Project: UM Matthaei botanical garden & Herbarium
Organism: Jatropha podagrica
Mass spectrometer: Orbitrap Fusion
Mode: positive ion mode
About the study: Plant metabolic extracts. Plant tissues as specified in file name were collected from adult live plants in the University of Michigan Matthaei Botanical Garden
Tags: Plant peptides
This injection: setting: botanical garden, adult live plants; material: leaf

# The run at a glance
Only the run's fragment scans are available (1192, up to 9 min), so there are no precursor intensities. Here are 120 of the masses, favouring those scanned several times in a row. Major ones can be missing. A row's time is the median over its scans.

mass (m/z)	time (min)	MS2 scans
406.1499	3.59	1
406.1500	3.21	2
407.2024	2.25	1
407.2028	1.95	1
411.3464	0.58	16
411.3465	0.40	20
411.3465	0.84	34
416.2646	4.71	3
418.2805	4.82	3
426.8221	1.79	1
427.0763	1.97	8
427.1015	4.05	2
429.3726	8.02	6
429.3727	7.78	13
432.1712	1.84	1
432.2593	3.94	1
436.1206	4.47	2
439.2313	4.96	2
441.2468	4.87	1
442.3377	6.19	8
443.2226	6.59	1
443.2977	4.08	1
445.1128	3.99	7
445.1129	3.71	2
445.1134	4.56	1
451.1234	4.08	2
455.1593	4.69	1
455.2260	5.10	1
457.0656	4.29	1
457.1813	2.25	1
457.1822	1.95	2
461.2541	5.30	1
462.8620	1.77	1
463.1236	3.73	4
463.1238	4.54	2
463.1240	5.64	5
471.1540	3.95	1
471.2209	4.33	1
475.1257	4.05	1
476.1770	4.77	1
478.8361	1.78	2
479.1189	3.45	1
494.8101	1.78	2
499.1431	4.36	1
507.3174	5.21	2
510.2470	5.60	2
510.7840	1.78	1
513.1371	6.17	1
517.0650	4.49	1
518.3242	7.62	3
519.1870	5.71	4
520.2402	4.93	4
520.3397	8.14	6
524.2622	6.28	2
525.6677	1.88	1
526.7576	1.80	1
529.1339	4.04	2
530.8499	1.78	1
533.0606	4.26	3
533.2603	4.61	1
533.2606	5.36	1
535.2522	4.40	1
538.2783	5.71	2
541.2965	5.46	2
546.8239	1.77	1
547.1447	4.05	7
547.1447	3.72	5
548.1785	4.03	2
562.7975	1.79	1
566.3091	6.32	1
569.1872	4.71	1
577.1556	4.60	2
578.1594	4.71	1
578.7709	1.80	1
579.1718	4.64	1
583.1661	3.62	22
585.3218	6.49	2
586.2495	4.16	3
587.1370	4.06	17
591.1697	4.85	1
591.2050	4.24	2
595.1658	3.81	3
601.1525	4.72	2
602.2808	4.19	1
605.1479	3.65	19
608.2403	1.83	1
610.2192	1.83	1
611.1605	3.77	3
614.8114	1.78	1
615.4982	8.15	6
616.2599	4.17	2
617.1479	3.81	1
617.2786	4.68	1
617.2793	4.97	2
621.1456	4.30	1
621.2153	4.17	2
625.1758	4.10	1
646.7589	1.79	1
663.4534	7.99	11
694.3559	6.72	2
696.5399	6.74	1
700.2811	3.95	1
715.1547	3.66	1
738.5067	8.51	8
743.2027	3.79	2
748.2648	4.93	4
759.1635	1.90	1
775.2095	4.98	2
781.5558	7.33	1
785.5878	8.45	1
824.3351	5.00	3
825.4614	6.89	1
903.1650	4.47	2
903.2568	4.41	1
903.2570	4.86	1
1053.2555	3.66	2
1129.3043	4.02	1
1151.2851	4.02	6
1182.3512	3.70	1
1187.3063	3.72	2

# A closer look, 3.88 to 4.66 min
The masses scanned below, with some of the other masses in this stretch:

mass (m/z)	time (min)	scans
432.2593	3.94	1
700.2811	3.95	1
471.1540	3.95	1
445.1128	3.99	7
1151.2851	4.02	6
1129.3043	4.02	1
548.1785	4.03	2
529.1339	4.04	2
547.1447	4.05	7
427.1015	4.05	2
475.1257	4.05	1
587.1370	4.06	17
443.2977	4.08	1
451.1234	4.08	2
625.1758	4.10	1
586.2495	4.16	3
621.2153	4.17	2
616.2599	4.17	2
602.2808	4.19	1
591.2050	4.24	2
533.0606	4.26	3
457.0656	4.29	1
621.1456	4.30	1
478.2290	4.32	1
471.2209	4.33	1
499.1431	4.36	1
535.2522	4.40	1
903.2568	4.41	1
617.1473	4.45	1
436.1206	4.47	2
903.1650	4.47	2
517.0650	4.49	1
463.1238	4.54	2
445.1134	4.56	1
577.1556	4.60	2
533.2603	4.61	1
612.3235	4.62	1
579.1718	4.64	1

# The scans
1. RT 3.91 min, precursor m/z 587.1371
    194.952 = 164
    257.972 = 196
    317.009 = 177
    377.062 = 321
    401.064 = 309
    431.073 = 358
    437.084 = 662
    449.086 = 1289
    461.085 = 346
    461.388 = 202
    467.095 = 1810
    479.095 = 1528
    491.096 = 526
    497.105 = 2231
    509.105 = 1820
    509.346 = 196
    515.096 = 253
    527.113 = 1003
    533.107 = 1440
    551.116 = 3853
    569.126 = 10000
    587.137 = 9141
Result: C26H28O14, [M+Na]+: Schaftoside or an isomer (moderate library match). C1(c2c(O)c(C3OCC(O)C(O)C3O)c3oc(-c4ccc(O)cc4)cc(=O)c3c2O)OC(CO)C(O)C(O)C1O Could also be Isoschaftoside (O=c1cc(-c2ccc(O)cc2)oc2c(C3OC(CO)C(O)C(O)C3O)c(O)c(C3OCC(O)C(O)C3O)c(O)c12). Class: Phenylpropanoids and polyketides / Flavonoids.
Assigned peaks: 587.137 C26H28NaO14+ precursor | 569.126 C26H26NaO13+ (loss of H2O) | 509.105 C24H22NaO11+ (loss of C2H6O3) | 497.105 C23H22NaO11+ (loss of C3H6O3) | 479.095 C23H20NaO10+ | 467.095 C22H20NaO10+ | 437.084 C21H18NaO9+ | 377.062 C19H14NaO7+

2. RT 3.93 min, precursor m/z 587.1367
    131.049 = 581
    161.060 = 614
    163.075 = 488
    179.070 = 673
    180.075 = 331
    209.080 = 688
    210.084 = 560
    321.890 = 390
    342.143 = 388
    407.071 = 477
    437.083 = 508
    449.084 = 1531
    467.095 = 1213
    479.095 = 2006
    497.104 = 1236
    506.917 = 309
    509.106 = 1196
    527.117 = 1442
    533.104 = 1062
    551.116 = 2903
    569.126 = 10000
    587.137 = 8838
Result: [M+Na]+ of C26H28O14; best candidate, uncertain: Schaftoside, O=c1cc(-c2ccc(O)cc2)oc2c(C3OCC(O)C(O)C3O)c(O)c(C3OC(CO)C(O)C(O)C3O)c(O)c12. Class: Flavonoids.
Assigned peaks: 587.137 C26H28NaO14+ precursor | 569.126 C26H26NaO13+ (loss of H2O) | 527.117 C24H24NaO12+ (loss of C2H4O2) | 509.106 C24H22NaO11+ (loss of C2H6O3) | 479.095 C23H20NaO10+ | 467.095 C22H20NaO10+ | 449.084 C22H18NaO9+ | 209.080 C11H13O4+ | 179.070 C10H11O3+ | 163.075 C10H11O2+ | 161.060 C10H9O2+ | 131.049 C9H7O+
Ranked candidates for C26H28O14 [M+Na]+: 0.61 Schaftoside, O=c1cc(-c2ccc(O)cc2)oc2c(C3OCC(O)C(O)C3O)c(O)c(C3OC(CO)C(O)C(O)C3O)c(O)c12 | 0.11 Isoschaftoside, O=c1cc(-c2ccc(O)cc2)oc2c(C3OC(CO)C(O)C(O)C3O)c(O)c(C3OCC(O)C(O)C3O)c(O)c12 | 0.03 COc1ccc(-c2cc(=O)c3c(O)c(C4OCC(O)C(O)C4O)c(O)c(C4OCC(O)C(O)C4O)c3o2)cc1O | 0.25 not listed

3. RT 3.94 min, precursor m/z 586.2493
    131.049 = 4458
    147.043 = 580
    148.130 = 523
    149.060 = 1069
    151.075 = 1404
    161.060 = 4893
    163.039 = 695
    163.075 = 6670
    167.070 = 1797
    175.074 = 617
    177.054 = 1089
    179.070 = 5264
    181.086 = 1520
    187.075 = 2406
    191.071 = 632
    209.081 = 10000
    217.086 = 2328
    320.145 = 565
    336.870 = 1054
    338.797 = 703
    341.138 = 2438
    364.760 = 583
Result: Tentatively COc1cc(C=CCO)ccc1OC(CO)C(OC1OC(CO)C(O)C(O)C1O)c1cc(OC)c(O)c(OC)c1 or a related isomer (C27H36O13, [M+NH4]+).
Assigned peaks: 320.145 C24H18N+ | 217.086 C13H13O3+ | 209.081 C11H13O4+ | 191.071 C11H11O3+ | 187.075 C12H11O2+ | 181.086 C10H13O3+ | 179.070 C10H11O3+ | 177.054 C10H9O3+ | 167.070 C9H11O3+ | 163.075 C10H11O2+ | 163.039 C9H7O3+ | 161.060 C10H9O2+ | 151.075 C9H11O2+ | 149.060 C9H9O2+ | 147.043 C9H7O2+ | 131.049 C9H7O+
Ranked candidates for C27H36O13 [M+NH4]+: 0.15 COc1cc(C=CCO)ccc1OC(CO)C(OC1OC(CO)C(O)C(O)C1O)c1cc(OC)c(O)c(OC)c1 | 0.07 COc1cc(C=CCO)ccc1OC(CO)C(O)c1cc(OC)c(OC2OC(CO)C(O)C(O)C2O)c(OC)c1 | 0.04 Guaiacylglycerol beta-sinapyl ether 7-O-glucoside, COc1cc(C(OC2OC(CO)C(O)C(O)C2O)C(CO)Oc2c(OC)cc(C=CCO)cc2OC)ccc1O | 0.03 Citrusin B, COc1cc(C(O)C(CO)Oc2c(OC)cc(C=CCO)cc2OC)ccc1OC1OC(CO)C(O)C(O)C1O | 0.71 not listed

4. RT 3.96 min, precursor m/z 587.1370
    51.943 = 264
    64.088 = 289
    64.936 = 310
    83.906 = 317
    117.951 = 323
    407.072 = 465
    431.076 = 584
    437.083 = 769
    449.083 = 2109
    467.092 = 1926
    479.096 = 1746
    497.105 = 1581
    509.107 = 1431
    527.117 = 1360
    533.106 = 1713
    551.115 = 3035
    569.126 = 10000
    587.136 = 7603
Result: Level 3: C26H28O14 | [M+Na]+ | Schaftoside or isomer | O=c1cc(-c2ccc(O)cc2)oc2c(C3OCC(O)C(O)C3O)c(O)c(C3OC(CO)C(O)C(O)C3O)c(O)c12 The isomer Isoschaftoside (O=c1cc(-c2ccc(O)cc2)oc2c(C3OC(CO)C(O)C(O)C3O)c(O)c(C3OCC(O)C(O)C3O)c(O)c12) fits about as well.
Assigned peaks: 587.136 C26H28NaO14+ precursor | 569.126 C26H26NaO13+ (loss of H2O) | 527.117 C24H24NaO12+ (loss of C2H4O2) | 497.105 C23H22NaO11+ (loss of C3H6O3) | 437.083 C21H18NaO9+ | 431.076 C24H15O8+

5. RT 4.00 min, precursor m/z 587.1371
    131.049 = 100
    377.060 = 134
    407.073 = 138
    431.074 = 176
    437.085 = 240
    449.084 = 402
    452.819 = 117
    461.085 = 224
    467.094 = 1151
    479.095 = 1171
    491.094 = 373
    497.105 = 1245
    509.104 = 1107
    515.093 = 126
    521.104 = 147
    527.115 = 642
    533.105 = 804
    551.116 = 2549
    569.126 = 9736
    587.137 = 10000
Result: Tentative: Schaftoside (C26H28O14, [M+Na]+), Oc1c(C2OC(CO)C(O)C(O)C2O)c(O)c2c(=O)cc(-c3ccc(O)cc3)oc2c1C1OCC(O)C(O)C1O, or a close isomer. Could also be Isoschaftoside (O=c1cc(-c2ccc(O)cc2)oc2c(C3OC(CO)C(O)C(O)C3O)c(O)c(C3OCC(O)C(O)C3O)c(O)c12). (Phenylpropanoids and polyketides > Flavonoids).
Assigned peaks: 587.137 C26H28NaO14+ precursor | 569.126 C26H26NaO13+ (loss of H2O) | 527.115 C24H24NaO12+ (loss of C2H4O2) | 509.104 C24H22NaO11+ (loss of C2H6O3) | 497.105 C23H22NaO11+ (loss of C3H6O3) | 479.095 C23H20NaO10+ | 467.094 C22H20NaO10+ | 449.084 C22H18NaO9+ | 437.085 C21H18NaO9+ | 407.073 C20H16NaO8+

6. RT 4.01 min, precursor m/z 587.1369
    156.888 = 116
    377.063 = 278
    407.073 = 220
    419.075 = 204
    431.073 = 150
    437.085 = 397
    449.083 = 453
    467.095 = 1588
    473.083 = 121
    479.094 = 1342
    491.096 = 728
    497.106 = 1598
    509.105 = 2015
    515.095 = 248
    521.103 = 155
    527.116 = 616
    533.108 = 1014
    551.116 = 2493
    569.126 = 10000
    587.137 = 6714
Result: Formula C26H28O14, ion [M+Na]+. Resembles Schaftoside (O=c1cc(-c2ccc(O)cc2)oc2c(C3OCC(O)C(O)C3O)c(O)c(C3OC(CO)C(O)C(O)C3O)c(O)c12) but not peak for peak; possibly an isomer. Alternative with the same formula: Isoschaftoside (O=c1cc(-c2ccc(O)cc2)oc2c(C3OC(CO)C(O)C(O)C3O)c(O)c(C3OCC(O)C(O)C3O)c(O)c12).
Assigned peaks: 587.137 C26H28NaO14+ precursor | 569.126 C26H26NaO13+ (loss of H2O) | 527.116 C24H24NaO12+ (loss of C2H4O2) | 509.105 C24H22NaO11+ (loss of C2H6O3) | 497.106 C23H22NaO11+ (loss of C3H6O3) | 479.094 C23H20NaO10+ | 467.095 C22H20NaO10+ | 449.083 C22H18NaO9+ | 437.085 C21H18NaO9+ | 419.075 C21H16NaO8+ | 377.063 C19H14NaO7+

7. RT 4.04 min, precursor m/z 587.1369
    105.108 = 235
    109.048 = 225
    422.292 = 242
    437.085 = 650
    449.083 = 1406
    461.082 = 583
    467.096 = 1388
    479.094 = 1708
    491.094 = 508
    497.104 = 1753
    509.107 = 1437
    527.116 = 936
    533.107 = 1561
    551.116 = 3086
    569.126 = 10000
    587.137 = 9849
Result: C26H28O14, [M+Na]+: Schaftoside or an isomer (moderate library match). O=c1cc(-c2ccc(O)cc2)oc2c(C3OCC(O)C(O)C3O)c(O)c(C3OC(CO)C(O)C(O)C3O)c(O)c12 The isomer Isoschaftoside (O=c1cc(-c2ccc(O)cc2)oc2c(C3OC(CO)C(O)C(O)C3O)c(O)c(C3OCC(O)C(O)C3O)c(O)c12) fits about as well. Class: Flavonoids.
Assigned peaks: 587.137 C26H28NaO14+ precursor | 569.126 C26H26NaO13+ (loss of H2O) | 527.116 C24H24NaO12+ (loss of C2H4O2) | 497.104 C23H22NaO11+ (loss of C3H6O3) | 479.094 C23H20NaO10+ | 467.096 C22H20NaO10+ | 449.083 C22H18NaO9+ | 437.085 C21H18NaO9+

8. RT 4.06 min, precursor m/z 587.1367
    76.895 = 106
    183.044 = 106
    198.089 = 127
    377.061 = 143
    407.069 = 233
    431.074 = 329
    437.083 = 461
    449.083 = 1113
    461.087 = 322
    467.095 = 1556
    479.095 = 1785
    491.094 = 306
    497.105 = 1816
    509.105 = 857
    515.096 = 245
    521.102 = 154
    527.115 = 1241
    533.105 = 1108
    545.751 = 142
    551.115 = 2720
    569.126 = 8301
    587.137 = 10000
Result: Level 3: C26H28O14 | [M+Na]+ | Schaftoside or isomer | O=c1cc(-c2ccc(O)cc2)oc2c(C3OCC(O)C(O)C3O)c(O)c(C3OC(CO)C(O)C(O)C3O)c(O)c12 The isomer Isoschaftoside (O=c1cc(-c2ccc(O)cc2)oc2c(C3OC(CO)C(O)C(O)C3O)c(O)c(C3OCC(O)C(O)C3O)c(O)c12) fits about as well. (Flavonoids).
Assigned peaks: 587.137 C26H28NaO14+ precursor | 569.126 C26H26NaO13+ (loss of H2O) | 527.115 C24H24NaO12+ (loss of C2H4O2) | 509.105 C24H22NaO11+ (loss of C2H6O3) | 497.105 C23H22NaO11+ (loss of C3H6O3) | 479.095 C23H20NaO10+ | 467.095 C22H20NaO10+ | 461.087 C25H17O9+

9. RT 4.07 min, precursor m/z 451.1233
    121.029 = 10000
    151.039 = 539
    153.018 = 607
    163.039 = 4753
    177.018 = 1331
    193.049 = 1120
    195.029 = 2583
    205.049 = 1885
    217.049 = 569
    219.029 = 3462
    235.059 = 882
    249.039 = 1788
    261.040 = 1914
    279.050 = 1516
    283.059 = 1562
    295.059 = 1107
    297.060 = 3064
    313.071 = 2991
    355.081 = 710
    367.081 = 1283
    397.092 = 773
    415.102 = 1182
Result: [M+H]+ of C21H22O11; best candidate, uncertain: 6C-glucosyl-2-hydroxynaringenin, O=C(CC(=O)c1c(O)cc(O)c(C2OC(CO)C(O)C(O)C2O)c1O)c1ccc(O)cc1.
Assigned peaks: 415.102 C21H19O9+ (loss of 2 H2O) | 397.092 C21H17O8+ (loss of 3 H2O) | 367.081 C20H15O7+ | 355.081 C19H15O7+ | 313.071 C17H13O6+ | 297.060 C13H13O8+ | 279.050 C13H11O7+ | 261.040 C13H9O6+ | 249.039 C12H9O6+ | 235.059 C12H11O5+ | 219.029 C11H7O5+ | 217.049 C12H9O4+ | 205.049 C11H9O4+ | 195.029 C9H7O5+ | 193.049 C10H9O4+ | 177.018 C9H5O4+ | 163.039 C9H7O3+ | 153.018 C7H5O4+ | 151.039 C8H7O3+ | 121.029 C7H5O2+
Ranked candidates for C21H22O11 [M+H]+: 0.56 6C-glucosyl-2-hydroxynaringenin, O=C(CC(=O)c1c(O)cc(O)c(C2OC(CO)C(O)C(O)C2O)c1O)c1ccc(O)cc1 | 0.05 O=C1CC(O)(c2ccc(O)cc2)Oc2c1c(O)cc(O)c2C1OC(CO)C(O)C(O)C1O | 0.39 not listed

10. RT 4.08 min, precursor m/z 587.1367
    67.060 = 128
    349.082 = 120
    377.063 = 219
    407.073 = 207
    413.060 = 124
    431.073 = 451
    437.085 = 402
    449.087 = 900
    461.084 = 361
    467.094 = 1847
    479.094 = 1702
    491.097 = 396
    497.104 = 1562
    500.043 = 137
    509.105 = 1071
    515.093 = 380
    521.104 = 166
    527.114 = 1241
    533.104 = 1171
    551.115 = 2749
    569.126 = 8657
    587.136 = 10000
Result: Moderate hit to Schaftoside, O=c1cc(-c2ccc(O)cc2)oc2c(C3OCC(O)C(O)C3O)c(O)c(C3OC(CO)C(O)C(O)C3O)c(O)c12; C26H28O14 as [M+Na]+. The formula is firmer than the structure. Could also be Isoschaftoside (O=c1cc(-c2ccc(O)cc2)oc2c(C3OC(CO)C(O)C(O)C3O)c(O)c(C3OCC(O)C(O)C3O)c(O)c12).
Assigned peaks: 587.136 C26H28NaO14+ precursor | 569.126 C26H26NaO13+ (loss of H2O) | 509.105 C24H22NaO11+ (loss of C2H6O3) | 491.097 C26H19O10+ | 479.094 C23H20NaO10+ | 467.094 C22H20NaO10+ | 449.087 C24H17O9+ | 437.085 C21H18NaO9+ | 407.073 C20H16NaO8+ | 377.063 C19H14NaO7+

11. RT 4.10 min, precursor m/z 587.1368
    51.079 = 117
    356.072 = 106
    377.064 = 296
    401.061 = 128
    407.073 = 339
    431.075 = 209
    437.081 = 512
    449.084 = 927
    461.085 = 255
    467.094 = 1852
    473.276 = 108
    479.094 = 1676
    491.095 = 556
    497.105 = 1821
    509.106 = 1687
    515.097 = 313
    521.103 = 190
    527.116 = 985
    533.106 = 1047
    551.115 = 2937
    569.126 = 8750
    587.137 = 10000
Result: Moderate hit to Schaftoside, C1(c2c(O)c(C3OC(CO)C(O)C(O)C3O)c(O)c3c(=O)cc(-c4ccc(O)cc4)oc23)OCC(O)C(O)C1O; C26H28O14 as [M+Na]+. The formula is firmer than the structure. The spectrum does not separate it from Isoschaftoside (O=c1cc(-c2ccc(O)cc2)oc2c(C3OC(CO)C(O)C(O)C3O)c(O)c(C3OCC(O)C(O)C3O)c(O)c12).
Assigned peaks: 587.137 C26H28NaO14+ precursor | 569.126 C26H26NaO13+ (loss of H2O) | 527.116 C24H24NaO12+ (loss of C2H4O2) | 509.106 C24H22NaO11+ (loss of C2H6O3) | 497.105 C23H22NaO11+ (loss of C3H6O3) | 479.094 C23H20NaO10+ | 467.094 C22H20NaO10+ | 449.084 C22H18NaO9+ | 377.064 C19H14NaO7+

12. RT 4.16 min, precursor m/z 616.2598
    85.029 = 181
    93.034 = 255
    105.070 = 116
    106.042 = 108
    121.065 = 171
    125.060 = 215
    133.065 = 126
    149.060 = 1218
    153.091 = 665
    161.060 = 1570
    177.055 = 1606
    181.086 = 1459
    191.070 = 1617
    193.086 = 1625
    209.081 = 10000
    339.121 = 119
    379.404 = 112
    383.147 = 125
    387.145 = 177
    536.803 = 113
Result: Tentatively COc1cc(C=CCO)cc(OC)c1OC(CO)C(O)c1cc(OC)c(OC2OC(CO)C(O)C(O)C2O)c(OC)c1 or a related isomer (C28H38O14, [M+NH4]+). Class: Lignan glycosides.
Assigned peaks: 209.081 C11H13O4+ | 193.086 C11H13O3+ | 191.070 C11H11O3+ | 181.086 C10H13O3+ | 177.055 C10H9O3+ | 161.060 C10H9O2+ | 153.091 C9H13O2+ | 149.060 C9H9O2+
Ranked candidates for C28H38O14 [M+NH4]+: 0.11 COc1cc(C=CCO)cc(OC)c1OC(CO)C(O)c1cc(OC)c(OC2OC(CO)C(O)C(O)C2O)c(OC)c1 | 0.09 COc1cc(C(O)C(COC2OC(CO)C(O)C(O)C2O)Oc2c(OC)cc(C=CCO)cc2OC)cc(OC)c1O | 0.04 COc1cc(C(O)C(CO)Oc2c(OC)cc(C=CCOC3OC(CO)C(O)C(O)C3O)cc2OC)cc(OC)c1O | 0.03 COc1cc(C(O)C(COC2C(O)OC(CO)C(O)C2O)Oc2c(OC)cc(C=CCO)cc2OC)cc(OC)c1O | 0.73 not listed

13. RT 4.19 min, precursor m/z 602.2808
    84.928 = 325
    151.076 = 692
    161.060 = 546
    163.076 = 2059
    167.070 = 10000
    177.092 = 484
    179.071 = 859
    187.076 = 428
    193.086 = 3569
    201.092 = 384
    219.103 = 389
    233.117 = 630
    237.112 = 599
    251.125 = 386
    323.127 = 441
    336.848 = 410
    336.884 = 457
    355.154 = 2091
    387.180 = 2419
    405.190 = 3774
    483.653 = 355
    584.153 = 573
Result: Tentatively COc1cc(CC(CO)C(COC2OC(CO)C(O)C(O)C2O)Cc2cc(OC)c(O)c(OC)c2)cc(OC)c1O or a related isomer (C28H40O13, [M+NH4]+). Class: Lignan glycosides.
Assigned peaks: 405.190 C22H29O7+ | 237.112 C13H17O4+ | 233.117 C14H17O3+ | 193.086 C11H13O3+ | 187.076 C12H11O2+ | 179.071 C10H11O3+ | 177.092 C11H13O2+ | 167.070 C9H11O3+ | 163.076 C10H11O2+ | 161.060 C10H9O2+ | 151.076 C9H11O2+
Ranked candidates for C28H40O13 [M+NH4]+: 0.23 COc1cc(CC(CO)C(COC2OC(CO)C(O)C(O)C2O)Cc2cc(OC)c(O)c(OC)c2)cc(OC)c1O | 0.04 COCC(Cc1cc(OC)c(O)c(OC)c1)C(COC1OC(CO)C(O)C(O)C1O)Cc1cc(O)c(O)c(OC)c1 | 0.03 COc1cc(CC(CO)C(CO)Cc2cc(OC)c(OC3OC(CO)C(O)C(O)C3O)c(OC)c2)cc(OC)c1O | 0.70 not listed

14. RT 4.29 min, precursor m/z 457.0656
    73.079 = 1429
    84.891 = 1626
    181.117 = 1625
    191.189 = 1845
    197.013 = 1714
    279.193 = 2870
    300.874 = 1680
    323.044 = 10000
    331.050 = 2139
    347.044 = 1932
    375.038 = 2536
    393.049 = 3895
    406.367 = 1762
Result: Likely metal adduct ion. This scan alone may not settle the call.

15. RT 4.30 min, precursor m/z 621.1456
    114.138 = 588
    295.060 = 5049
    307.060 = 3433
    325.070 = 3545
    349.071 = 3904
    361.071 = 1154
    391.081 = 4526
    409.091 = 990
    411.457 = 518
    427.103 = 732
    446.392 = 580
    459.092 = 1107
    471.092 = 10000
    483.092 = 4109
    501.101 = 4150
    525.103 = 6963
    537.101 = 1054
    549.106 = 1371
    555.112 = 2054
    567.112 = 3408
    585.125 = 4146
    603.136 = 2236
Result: Best ion formula, uncertain: C28H29O16+.
Assigned peaks: 603.136 C28H27O15+ (loss of H2O) | 585.125 C28H25O14+ (loss of 2 H2O) | 555.112 C27H23O13+ | 525.103 C26H21O12+ | 483.092 C24H19O11+ | 471.092 C23H19O11+ | 459.092 C22H19O11+ | 427.103 C22H19O9+ | 391.081 C22H15O7+ | 361.071 C21H13O6+ | 349.071 C20H13O6+ | 325.070 C18H13O6+ | 307.060 C18H11O5+ | 295.060 C17H11O5+

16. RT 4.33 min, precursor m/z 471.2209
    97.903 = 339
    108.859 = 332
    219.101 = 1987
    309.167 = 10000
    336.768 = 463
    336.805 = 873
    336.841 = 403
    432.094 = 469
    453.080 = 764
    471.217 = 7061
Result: Tentative formulas, best first: C21H36NaO10+ 0.11. Mass differences fit C6H10O5 to 309.167.

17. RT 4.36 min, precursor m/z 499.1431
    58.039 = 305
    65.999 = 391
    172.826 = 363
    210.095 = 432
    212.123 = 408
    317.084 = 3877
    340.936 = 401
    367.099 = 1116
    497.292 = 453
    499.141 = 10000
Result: Best ion formula, uncertain: C20H28NaO13+.
Assigned peaks: 499.141 C20H28NaO13+ precursor | 367.099 C15H20NaO9+ | 317.084 C11H18NaO9+

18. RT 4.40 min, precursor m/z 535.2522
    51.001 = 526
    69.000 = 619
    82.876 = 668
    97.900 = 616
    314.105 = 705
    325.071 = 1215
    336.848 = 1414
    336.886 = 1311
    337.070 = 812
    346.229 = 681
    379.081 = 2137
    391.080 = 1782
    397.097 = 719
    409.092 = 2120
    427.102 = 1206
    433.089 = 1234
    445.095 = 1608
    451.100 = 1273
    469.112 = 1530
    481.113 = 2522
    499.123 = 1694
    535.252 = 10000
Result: Best ion formula, uncertain: C26H40NaO10+. This ion alone may not settle the call. Some main peaks are unassigned, so the spectrum may be mixed.

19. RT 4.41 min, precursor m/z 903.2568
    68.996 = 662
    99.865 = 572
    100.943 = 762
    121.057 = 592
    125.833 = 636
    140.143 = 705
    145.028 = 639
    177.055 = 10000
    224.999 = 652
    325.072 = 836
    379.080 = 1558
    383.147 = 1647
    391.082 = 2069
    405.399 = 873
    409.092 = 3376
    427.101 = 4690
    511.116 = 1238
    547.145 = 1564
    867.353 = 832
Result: Best ion formula, uncertain: C42H47O22+.
Assigned peaks: 547.145 C26H27O13+ | 409.092 C22H17O8+ | 391.082 C22H15O7+ | 177.055 C10H9O3+ | 145.028 C9H5O2+

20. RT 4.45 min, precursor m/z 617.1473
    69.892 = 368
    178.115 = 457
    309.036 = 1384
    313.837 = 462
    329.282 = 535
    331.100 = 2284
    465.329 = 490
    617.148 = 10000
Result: Tentatively Kaempferol-7-O-neohesperidoside, CC1OC(OC2C(Oc3cc(O)c4c(=O)c(O)c(-c5ccc(O)cc5)oc4c3)OC(CO)C(O)C2O)C(O)C(O)C1O or a related isomer (C27H30O15, [M+Na]+).

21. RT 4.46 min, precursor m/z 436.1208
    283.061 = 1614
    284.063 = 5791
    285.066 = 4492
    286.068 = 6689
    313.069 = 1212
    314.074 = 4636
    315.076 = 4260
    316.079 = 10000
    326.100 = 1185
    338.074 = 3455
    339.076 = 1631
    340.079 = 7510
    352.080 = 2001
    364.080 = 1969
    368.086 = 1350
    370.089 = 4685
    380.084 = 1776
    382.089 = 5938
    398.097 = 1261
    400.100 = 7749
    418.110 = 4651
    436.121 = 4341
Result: Reads as iron adduct ion (FeC17H32O7S+).

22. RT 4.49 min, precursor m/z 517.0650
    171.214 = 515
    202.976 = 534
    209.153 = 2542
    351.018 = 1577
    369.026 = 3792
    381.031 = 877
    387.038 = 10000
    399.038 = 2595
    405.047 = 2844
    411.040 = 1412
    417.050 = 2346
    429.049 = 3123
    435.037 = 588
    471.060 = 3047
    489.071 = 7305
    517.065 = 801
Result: Mass differences fit CO to 489.071, CH2O2 to 471.060.

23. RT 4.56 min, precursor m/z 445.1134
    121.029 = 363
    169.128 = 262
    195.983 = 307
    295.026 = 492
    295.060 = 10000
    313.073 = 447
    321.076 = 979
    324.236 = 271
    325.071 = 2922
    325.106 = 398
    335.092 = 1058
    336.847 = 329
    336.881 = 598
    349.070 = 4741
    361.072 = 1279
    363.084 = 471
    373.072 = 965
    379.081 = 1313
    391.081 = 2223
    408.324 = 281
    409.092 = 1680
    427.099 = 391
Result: Ion C22H21O10+, likely [M+H]+ of C22H20O10; structure open.
Assigned peaks: 409.092 C22H17O8+ (loss of 2 H2O) | 391.081 C22H15O7+ (loss of 3 H2O) | 379.081 C21H15O7+ | 361.072 C21H13O6+ | 349.070 C20H13O6+ | 335.092 C20H15O5+ | 325.071 C18H13O6+ | 321.076 C19H13O5+ | 295.060 C17H11O5+

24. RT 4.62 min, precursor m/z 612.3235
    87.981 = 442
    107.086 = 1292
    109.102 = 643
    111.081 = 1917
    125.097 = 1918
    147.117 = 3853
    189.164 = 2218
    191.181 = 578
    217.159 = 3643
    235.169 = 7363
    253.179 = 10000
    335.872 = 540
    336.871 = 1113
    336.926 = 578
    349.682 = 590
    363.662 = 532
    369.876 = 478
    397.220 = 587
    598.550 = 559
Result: Ion C27H50NO14+, likely [M+NH4]+ of C27H46O14; structure open.
Assigned peaks: 253.179 C15H25O3+ | 235.169 C15H23O2+ | 217.159 C15H21O+ | 189.164 C14H21+ | 147.117 C11H15+ | 125.097 C8H13O+ | 111.081 C7H11O+ | 109.102 C8H13+ | 107.086 C8H11+

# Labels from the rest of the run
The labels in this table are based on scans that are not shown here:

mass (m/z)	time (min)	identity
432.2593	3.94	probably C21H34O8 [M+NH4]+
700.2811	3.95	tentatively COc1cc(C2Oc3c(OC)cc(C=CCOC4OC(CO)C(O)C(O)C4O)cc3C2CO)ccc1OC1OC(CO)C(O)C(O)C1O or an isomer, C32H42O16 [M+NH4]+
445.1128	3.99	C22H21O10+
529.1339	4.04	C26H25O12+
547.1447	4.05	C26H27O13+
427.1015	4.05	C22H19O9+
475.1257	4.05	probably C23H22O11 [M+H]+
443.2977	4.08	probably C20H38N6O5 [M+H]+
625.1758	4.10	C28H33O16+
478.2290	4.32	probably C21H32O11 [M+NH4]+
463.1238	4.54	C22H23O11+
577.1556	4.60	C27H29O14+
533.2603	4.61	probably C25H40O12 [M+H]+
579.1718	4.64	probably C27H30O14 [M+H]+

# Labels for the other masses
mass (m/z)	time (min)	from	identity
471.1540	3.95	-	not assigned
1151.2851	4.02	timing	probably [2M+Na]+ of the molecule that gives 587.1370 (tentatively Schaftoside or an isomer)
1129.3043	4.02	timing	probably [2M+H]+ of the molecule that gives 587.1370 (tentatively Schaftoside or an isomer)
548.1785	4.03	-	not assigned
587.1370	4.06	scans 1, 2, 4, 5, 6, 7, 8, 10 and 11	tentatively Schaftoside or an isomer, C26H28O14 [M+Na]+
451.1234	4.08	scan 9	tentatively 6C-glucosyl-2-hydroxynaringenin, C21H22O11 [M+H]+
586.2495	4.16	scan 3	tentatively COc1cc(C=CCO)ccc1OC(CO)C(OC1OC(CO)C(O)C(O)C1O)c1cc(OC)c(O)c(OC)c1 or an isomer, C27H36O13 [M+NH4]+
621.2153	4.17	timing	probably [M+Na]+ of the molecule that gives 616.2599 (C28H38O14)
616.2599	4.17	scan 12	tentatively COc1cc(C=CCO)cc(OC)c1OC(CO)C(O)c1cc(OC)c(OC2OC(CO)C(O)C(O)C2O)c(OC)c1 or an isomer, C28H38O14 [M+NH4]+
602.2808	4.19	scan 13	tentatively COc1cc(CC(CO)C(COC2OC(CO)C(O)C(O)C2O)Cc2cc(OC)c(O)c(OC)c2)cc(OC)c1O or an isomer, C28H40O13 [M+NH4]+
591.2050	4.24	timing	probably [M+Na]+ of the molecule that gives 586.2495 (C27H36O13)
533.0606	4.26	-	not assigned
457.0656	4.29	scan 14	probably a metal adduct ion
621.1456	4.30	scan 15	tentatively C28H29O16+
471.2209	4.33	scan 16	not assigned
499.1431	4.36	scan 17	tentatively C20H28NaO13+
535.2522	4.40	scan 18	tentatively C26H40NaO10+ (the spectrum may be mixed)
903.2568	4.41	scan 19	tentatively C42H47O22+
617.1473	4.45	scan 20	tentatively Kaempferol-7-O-neohesperidoside or an isomer, C27H30O15 [M+Na]+
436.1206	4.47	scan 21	probably an iron adduct ion
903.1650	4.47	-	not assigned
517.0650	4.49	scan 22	not assigned
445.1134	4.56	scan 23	probably C22H20O10 [M+H]+
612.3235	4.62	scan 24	probably C27H46O14 [M+NH4]+

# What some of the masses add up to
- At 4.06 min, 3 masses probably come from one molecule, tentatively Schaftoside or an isomer (C26H28O14): 587.1370 [M+Na]+, 1129.3043 [2M+H]+ and 1151.2851 [2M+Na]+.
- At 4.16 min, 2 masses probably come from one molecule, tentatively COc1cc(C=CCO)ccc1OC(CO)C(OC1OC(CO)C(O)C(O)C1O)c1cc(OC)c(O)c(OC)c1 or an isomer (C27H36O13): 586.2495 [M+NH4]+ and 591.2050 [M+Na]+.
- At 4.17 min, 2 masses probably come from one molecule, tentatively COc1cc(C=CCO)cc(OC)c1OC(CO)C(O)c1cc(OC)c(OC2OC(CO)C(O)C(O)C2O)c(OC)c1 or an isomer (C28H38O14): 616.2599 [M+NH4]+ and 621.2153 [M+Na]+.